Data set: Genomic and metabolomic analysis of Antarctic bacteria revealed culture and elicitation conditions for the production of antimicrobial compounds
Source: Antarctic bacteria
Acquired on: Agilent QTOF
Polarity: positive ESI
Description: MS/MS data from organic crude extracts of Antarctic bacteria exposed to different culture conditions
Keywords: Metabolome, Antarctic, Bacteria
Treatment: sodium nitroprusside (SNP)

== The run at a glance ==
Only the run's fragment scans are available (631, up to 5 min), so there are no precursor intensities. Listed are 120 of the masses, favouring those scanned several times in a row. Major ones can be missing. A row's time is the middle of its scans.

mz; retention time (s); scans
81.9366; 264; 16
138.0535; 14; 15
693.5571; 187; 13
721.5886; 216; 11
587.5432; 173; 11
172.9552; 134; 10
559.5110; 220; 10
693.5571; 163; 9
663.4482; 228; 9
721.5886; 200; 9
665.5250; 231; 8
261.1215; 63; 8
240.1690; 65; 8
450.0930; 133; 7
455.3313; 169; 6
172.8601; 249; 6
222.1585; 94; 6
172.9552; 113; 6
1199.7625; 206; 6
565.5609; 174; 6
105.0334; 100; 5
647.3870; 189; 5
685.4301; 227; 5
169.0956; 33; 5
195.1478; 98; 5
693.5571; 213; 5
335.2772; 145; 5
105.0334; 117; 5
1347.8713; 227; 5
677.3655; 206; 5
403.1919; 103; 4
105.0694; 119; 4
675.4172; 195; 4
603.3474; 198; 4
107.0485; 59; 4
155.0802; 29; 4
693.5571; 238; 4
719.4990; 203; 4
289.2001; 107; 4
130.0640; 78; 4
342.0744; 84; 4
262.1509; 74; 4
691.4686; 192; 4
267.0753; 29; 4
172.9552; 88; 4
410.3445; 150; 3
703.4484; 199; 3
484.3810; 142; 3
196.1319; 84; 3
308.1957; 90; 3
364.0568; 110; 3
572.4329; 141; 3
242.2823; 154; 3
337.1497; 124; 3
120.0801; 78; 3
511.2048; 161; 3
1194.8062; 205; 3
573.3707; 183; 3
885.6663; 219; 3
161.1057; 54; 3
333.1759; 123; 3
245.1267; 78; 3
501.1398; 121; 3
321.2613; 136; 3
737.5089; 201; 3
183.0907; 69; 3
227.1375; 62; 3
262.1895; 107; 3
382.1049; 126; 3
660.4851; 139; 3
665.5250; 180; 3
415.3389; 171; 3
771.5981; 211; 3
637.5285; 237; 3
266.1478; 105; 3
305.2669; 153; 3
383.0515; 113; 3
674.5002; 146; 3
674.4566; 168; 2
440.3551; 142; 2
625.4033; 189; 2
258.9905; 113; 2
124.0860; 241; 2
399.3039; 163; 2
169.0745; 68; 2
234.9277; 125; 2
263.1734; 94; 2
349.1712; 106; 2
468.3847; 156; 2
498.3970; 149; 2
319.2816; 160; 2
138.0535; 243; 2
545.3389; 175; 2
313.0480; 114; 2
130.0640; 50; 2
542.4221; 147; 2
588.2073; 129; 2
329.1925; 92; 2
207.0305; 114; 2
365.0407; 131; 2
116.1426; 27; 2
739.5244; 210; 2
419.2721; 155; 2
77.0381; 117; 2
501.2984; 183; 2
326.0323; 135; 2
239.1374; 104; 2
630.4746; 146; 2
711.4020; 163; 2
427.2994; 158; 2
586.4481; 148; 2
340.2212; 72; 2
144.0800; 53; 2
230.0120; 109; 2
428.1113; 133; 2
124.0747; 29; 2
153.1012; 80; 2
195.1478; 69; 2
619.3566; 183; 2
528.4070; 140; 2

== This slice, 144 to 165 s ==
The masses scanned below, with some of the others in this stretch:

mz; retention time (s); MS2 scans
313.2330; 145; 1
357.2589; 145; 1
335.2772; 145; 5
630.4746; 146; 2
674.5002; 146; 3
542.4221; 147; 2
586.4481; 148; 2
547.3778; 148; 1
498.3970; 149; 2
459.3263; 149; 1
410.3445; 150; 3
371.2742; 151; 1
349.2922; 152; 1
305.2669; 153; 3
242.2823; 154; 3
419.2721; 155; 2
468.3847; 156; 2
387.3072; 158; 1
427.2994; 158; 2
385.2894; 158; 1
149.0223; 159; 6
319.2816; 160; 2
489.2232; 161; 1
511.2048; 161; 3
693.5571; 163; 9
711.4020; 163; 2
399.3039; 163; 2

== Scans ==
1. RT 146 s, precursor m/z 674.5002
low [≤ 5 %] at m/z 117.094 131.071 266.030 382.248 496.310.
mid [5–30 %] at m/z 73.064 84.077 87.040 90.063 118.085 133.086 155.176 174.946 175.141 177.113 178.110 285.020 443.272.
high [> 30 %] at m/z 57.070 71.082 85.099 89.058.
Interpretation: [M+NH4]+ of C33H68O12; a weak lead is CCCCCCCCCCCOCCOCCOCCOCCOCCOCCOCCOCCOCCOCCOCCO or something close to it. Estimated probability 0.51. Likely class: Organooxygen compounds. A better scan would help confirm this.
Assigned peaks: 57.070 = C4H9+ | 73.064 = C4H9O+ | 89.058 = C4H9O2+ | 133.086 = C6H13O3+ | 177.113 = C8H17O4+
Ranked candidates for C33H68O12 [M+NH4]+: CCCCCCCCCCCOCCOCCOCCOCCOCCOCCOCCOCCOCCOCCOCCO: 0.36 | other: 0.64

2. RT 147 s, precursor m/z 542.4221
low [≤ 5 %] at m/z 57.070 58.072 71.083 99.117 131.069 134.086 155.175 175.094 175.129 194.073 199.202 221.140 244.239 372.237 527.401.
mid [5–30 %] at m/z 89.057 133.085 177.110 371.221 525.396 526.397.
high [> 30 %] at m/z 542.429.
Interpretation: Best ion formula, uncertain: C27H60NO9+. A better scan would help confirm this. Estimated probability 0.87.
Assigned peaks: 57.070 = C4H9+ | 99.117 = C7H15+ | 131.069 = C6H11O3+ | 133.085 = C6H13O3+ | 525.396 = C27H57O9+ loss of NH3 | 526.397 = C26H56NO9+ loss of CH4 | 542.429 = C27H60NO9+ precursor

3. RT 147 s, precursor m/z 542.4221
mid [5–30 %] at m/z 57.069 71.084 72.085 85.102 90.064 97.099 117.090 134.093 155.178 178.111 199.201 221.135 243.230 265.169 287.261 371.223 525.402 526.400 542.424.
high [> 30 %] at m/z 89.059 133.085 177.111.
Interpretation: Level 3: related to the [M+NH4]+ ion of Polidocanol, CCCCCCCCCCCCOCCOCCOCCOCCOCCOCCOCCOCCOCCO, with -C3H6O (-58.0419 Da). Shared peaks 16, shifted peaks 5. Likely C27H56O9, observed as [M+NH4]+. The formula is firmer than the structure.
Assigned peaks: 57.069 = C4H9+ | 71.084 = C5H11+ | 85.102 = C6H13+ | 89.059 = C4H9O2+ | 117.090 = C6H13O2+ | 133.085 = C6H13O3+ | 155.178 = C11H23+ | 177.111 = C8H17O4+ | 243.230 = C15H31O2+ | 542.424 = C27H60NO9+ precursor

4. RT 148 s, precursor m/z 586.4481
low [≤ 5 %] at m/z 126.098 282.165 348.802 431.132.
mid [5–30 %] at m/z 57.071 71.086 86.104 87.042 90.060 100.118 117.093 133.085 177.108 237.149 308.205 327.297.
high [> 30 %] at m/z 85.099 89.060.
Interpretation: [M+NH4]+ of C29H60O10; a weak lead is CCCCCCCCCCCOCCOCCOCCOCCOCCOCCOCCOCCOCCO or something close to it. Estimated probability 0.51. Likely class: Organooxygen compounds.
Assigned peaks: 57.071 = C4H9+ | 71.086 = C5H11+ | 89.060 = C4H9O2+ | 133.085 = C6H13O3+ | 237.149 = C14H21O3+ | 308.205 = C14H30NO6+
Ranked candidates for C29H60O10 [M+NH4]+: CCCCCCCCCCCOCCOCCOCCOCCOCCOCCOCCOCCOCCO: 0.41 | other: 0.59

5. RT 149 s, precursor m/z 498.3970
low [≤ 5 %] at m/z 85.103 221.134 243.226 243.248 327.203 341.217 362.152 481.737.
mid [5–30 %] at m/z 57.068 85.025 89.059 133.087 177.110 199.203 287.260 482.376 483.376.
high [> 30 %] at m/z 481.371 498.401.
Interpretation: Likely formula C25H52O8 ([M+NH4]+, ion C25H56NO8+). A better scan would help confirm this. Estimated probability 0.89.
Assigned peaks: 89.059 = C4H9O2+ | 327.203 = C14H31O8+ | 341.217 = C15H33O8+ | 481.371 = C25H53O8+ loss of NH3 | 498.401 = C25H56NO8+ precursor
Ranked candidates for C25H52O8 [M+NH4]+: CCCCCCCCCCCOCCOCCOCCOCCOCCOCCOCCO: 0.42 | other: 0.58

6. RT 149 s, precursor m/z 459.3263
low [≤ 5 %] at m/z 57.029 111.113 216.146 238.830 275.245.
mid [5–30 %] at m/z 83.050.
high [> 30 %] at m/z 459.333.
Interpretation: Likely formula C23H48O7 ([M+Na]+, ion C23H48NaO7+). Estimated probability 0.90. Likely class: Organooxygen compounds. Another ion of the same compound would help confirm this.
Assigned peaks: 83.050 = C5H7O+ | 459.333 = C23H48NaO7+ precursor

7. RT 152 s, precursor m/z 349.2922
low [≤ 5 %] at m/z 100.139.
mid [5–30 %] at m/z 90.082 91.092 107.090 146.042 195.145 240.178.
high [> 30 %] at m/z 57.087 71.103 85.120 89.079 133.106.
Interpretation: Ion formula C19H41O5+; adduct and structure open. A better scan would help confirm this. Some main peaks are unassigned, so the spectrum may be mixed.

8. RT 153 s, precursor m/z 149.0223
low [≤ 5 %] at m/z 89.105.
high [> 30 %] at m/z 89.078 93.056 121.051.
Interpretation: Ion formula C8H5O3+; adduct and structure open. A better scan would help confirm this.

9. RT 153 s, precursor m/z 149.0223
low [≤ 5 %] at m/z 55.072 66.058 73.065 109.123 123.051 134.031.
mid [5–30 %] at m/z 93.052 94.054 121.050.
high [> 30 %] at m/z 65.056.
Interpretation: Best ion formula, uncertain: C8H5O3+. A better scan would help confirm this. Some main peaks are unassigned, so the spectrum may be mixed.

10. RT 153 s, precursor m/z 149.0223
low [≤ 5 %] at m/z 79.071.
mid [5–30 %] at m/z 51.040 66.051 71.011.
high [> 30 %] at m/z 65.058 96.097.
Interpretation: Best ion formula, uncertain: C8H5O3+. A better scan would help confirm this. Some main peaks are unassigned, so the spectrum may be mixed.

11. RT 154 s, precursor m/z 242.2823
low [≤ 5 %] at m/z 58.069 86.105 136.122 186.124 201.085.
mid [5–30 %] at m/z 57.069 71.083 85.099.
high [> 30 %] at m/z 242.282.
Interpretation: Ion formula C16H36N+; adduct and structure open. A better scan would help confirm this.

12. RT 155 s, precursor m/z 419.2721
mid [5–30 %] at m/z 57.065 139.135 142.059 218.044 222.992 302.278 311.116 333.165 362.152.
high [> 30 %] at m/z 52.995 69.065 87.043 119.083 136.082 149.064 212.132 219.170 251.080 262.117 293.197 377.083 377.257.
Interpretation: Small ions: 142.059 C5H8N3O2+, 87.043 C4H7O2+. No formula scored well. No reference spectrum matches.

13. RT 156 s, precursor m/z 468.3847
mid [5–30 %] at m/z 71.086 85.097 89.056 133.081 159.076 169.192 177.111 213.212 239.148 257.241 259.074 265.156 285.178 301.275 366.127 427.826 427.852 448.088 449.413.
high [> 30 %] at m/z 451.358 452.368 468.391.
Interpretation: Ion formula C24H54NO7+; adduct and structure open. A better scan would help confirm this.

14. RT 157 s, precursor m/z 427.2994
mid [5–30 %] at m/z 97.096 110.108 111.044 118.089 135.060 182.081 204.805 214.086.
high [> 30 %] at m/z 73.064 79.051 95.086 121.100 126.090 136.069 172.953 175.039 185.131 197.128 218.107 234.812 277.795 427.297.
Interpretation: Small ions: 95.086 C7H11+. No formula scored well. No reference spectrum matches.

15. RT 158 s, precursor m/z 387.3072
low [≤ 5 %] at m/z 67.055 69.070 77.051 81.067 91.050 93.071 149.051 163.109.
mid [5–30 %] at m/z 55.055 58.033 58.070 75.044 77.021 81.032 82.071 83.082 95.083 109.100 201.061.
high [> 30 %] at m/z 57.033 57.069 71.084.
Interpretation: Likely formula C22H42O5 ([M+H]+, ion C22H43O5+). Estimated probability 0.79.
Assigned peaks: 55.055 = C4H7+ | 57.033 = C3H5O+ | 57.069 = C4H9+ | 67.055 = C5H7+ | 71.084 = C5H11+ | 75.044 = C3H7O2+ | 81.032 = C5H5O+ | 109.100 = C8H13+

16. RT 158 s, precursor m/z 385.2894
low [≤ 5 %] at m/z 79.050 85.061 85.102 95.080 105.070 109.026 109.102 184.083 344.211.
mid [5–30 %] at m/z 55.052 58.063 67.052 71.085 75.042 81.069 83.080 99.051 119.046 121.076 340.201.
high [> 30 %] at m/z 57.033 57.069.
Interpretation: [M+Na]+ of C20H42O5; a weak lead is 3,6,9,12-Tetraoxatetracosan-1-ol, CCCCCCCCCCCCOCCOCCOCCOCCO or something close to it. Another ion of the same compound would help confirm this. Estimated probability 0.54.
Assigned peaks: 55.052 = C4H7+ | 57.033 = C3H5O+ | 57.069 = C4H9+ | 71.085 = C5H11+ | 75.042 = C3H7O2+ | 105.070 = C8H9+

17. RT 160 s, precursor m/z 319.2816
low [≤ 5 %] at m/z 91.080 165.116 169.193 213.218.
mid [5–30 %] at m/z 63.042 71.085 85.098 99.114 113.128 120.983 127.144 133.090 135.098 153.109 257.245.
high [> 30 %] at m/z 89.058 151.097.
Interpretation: Best ion formula, uncertain: C18H39O4+. A better scan would help confirm this. Estimated probability 0.69.
Assigned peaks: 63.042 = C2H7O2+ | 71.085 = C5H11+ | 151.097 = C6H15O4+ | 169.193 = C12H25+ | 257.245 = C16H33O2+ loss of C2H6O2
Ranked candidates for C18H38O4 [M+H]+: Triethylene Glycol Monododecyl Ether, CCCCCCCCCCCCOCCOCCOCCO: 0.16 | other: 0.84

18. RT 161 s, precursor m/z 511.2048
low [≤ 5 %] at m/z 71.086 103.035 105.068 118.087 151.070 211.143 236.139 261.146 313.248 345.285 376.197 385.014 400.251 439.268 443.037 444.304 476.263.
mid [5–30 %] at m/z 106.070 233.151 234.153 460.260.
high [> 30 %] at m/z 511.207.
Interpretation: Small ions: 118.087 C5H12NO2+, 71.086 C5H11+. No formula scored well. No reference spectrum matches.

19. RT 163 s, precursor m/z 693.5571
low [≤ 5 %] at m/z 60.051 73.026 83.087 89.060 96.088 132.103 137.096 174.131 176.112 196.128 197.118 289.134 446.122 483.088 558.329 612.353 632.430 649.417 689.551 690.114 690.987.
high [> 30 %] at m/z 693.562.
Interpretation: Small ions: 89.060 C4H9O2+, 83.087 C6H11+. No formula scored well. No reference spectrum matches.

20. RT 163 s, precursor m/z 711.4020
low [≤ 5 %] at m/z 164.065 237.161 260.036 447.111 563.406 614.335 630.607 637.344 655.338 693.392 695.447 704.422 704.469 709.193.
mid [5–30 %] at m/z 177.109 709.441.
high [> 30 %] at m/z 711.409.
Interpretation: Neutral losses: H2O to 693.392, C4H8 to 655.338. No formula scored well. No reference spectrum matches.

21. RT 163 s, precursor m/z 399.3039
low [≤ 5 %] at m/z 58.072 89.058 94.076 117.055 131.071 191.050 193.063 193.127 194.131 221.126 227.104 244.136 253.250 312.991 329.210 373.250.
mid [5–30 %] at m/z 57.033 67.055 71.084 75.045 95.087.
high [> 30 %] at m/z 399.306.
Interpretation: Small ions: 89.058 C4H9O2+, 75.045 C3H7O2+, 71.084 C5H11+, 67.055 C5H7+, 57.033 C3H5O+. No formula scored well. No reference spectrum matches.

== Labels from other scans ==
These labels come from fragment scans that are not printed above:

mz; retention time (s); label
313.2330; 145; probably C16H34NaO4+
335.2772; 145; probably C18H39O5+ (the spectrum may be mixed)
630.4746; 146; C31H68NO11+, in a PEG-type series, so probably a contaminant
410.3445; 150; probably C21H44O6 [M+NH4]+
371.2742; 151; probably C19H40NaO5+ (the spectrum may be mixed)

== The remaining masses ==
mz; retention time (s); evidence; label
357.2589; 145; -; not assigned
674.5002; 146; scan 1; tentatively CCCCCCCCCCCOCCOCCOCCOCCOCCOCCOCCOCCOCCOCCOCCO or an isomer, C33H68O12 [M+NH4]+, usually a lab contaminant
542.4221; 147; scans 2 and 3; probably C27H56O9 [M+NH4]+, in a PEG-type series, so probably a contaminant
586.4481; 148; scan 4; tentatively CCCCCCCCCCCOCCOCCOCCOCCOCCOCCOCCOCCOCCO or an isomer, C29H60O10 [M+NH4]+, usually a lab contaminant
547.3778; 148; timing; probably [M+Na]+ of the molecule that gives 542.4221 (C27H56O9), in a PEG-type series, so probably a contaminant
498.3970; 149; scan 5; probably C25H52O8 [M+NH4]+, in a PEG-type series, so probably a contaminant
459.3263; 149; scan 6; probably C23H48O7 [M+Na]+
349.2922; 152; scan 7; probably C19H41O5+ (the spectrum may be mixed)
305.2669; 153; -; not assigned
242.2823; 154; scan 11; probably C16H36N+
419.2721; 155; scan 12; not assigned
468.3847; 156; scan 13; probably C24H54NO7+
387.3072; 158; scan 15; probably C22H42O5 [M+H]+
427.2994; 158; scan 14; not assigned
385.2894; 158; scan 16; tentatively 3,6,9,12-Tetraoxatetracosan-1-ol or an isomer, C20H42O5 [M+Na]+, usually a lab contaminant
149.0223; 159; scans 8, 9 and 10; probably C8H5O3+
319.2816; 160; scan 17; tentatively C18H39O4+
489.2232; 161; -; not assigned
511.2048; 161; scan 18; not assigned
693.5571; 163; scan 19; not assigned
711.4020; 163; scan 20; not assigned
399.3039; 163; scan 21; not assigned

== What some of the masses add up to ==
- At 147 s, 2 masses probably come from one molecule, C27H56O9, in a PEG-type series, so probably a contaminant: 542.4221 [M+NH4]+ and 547.3778 [M+Na]+.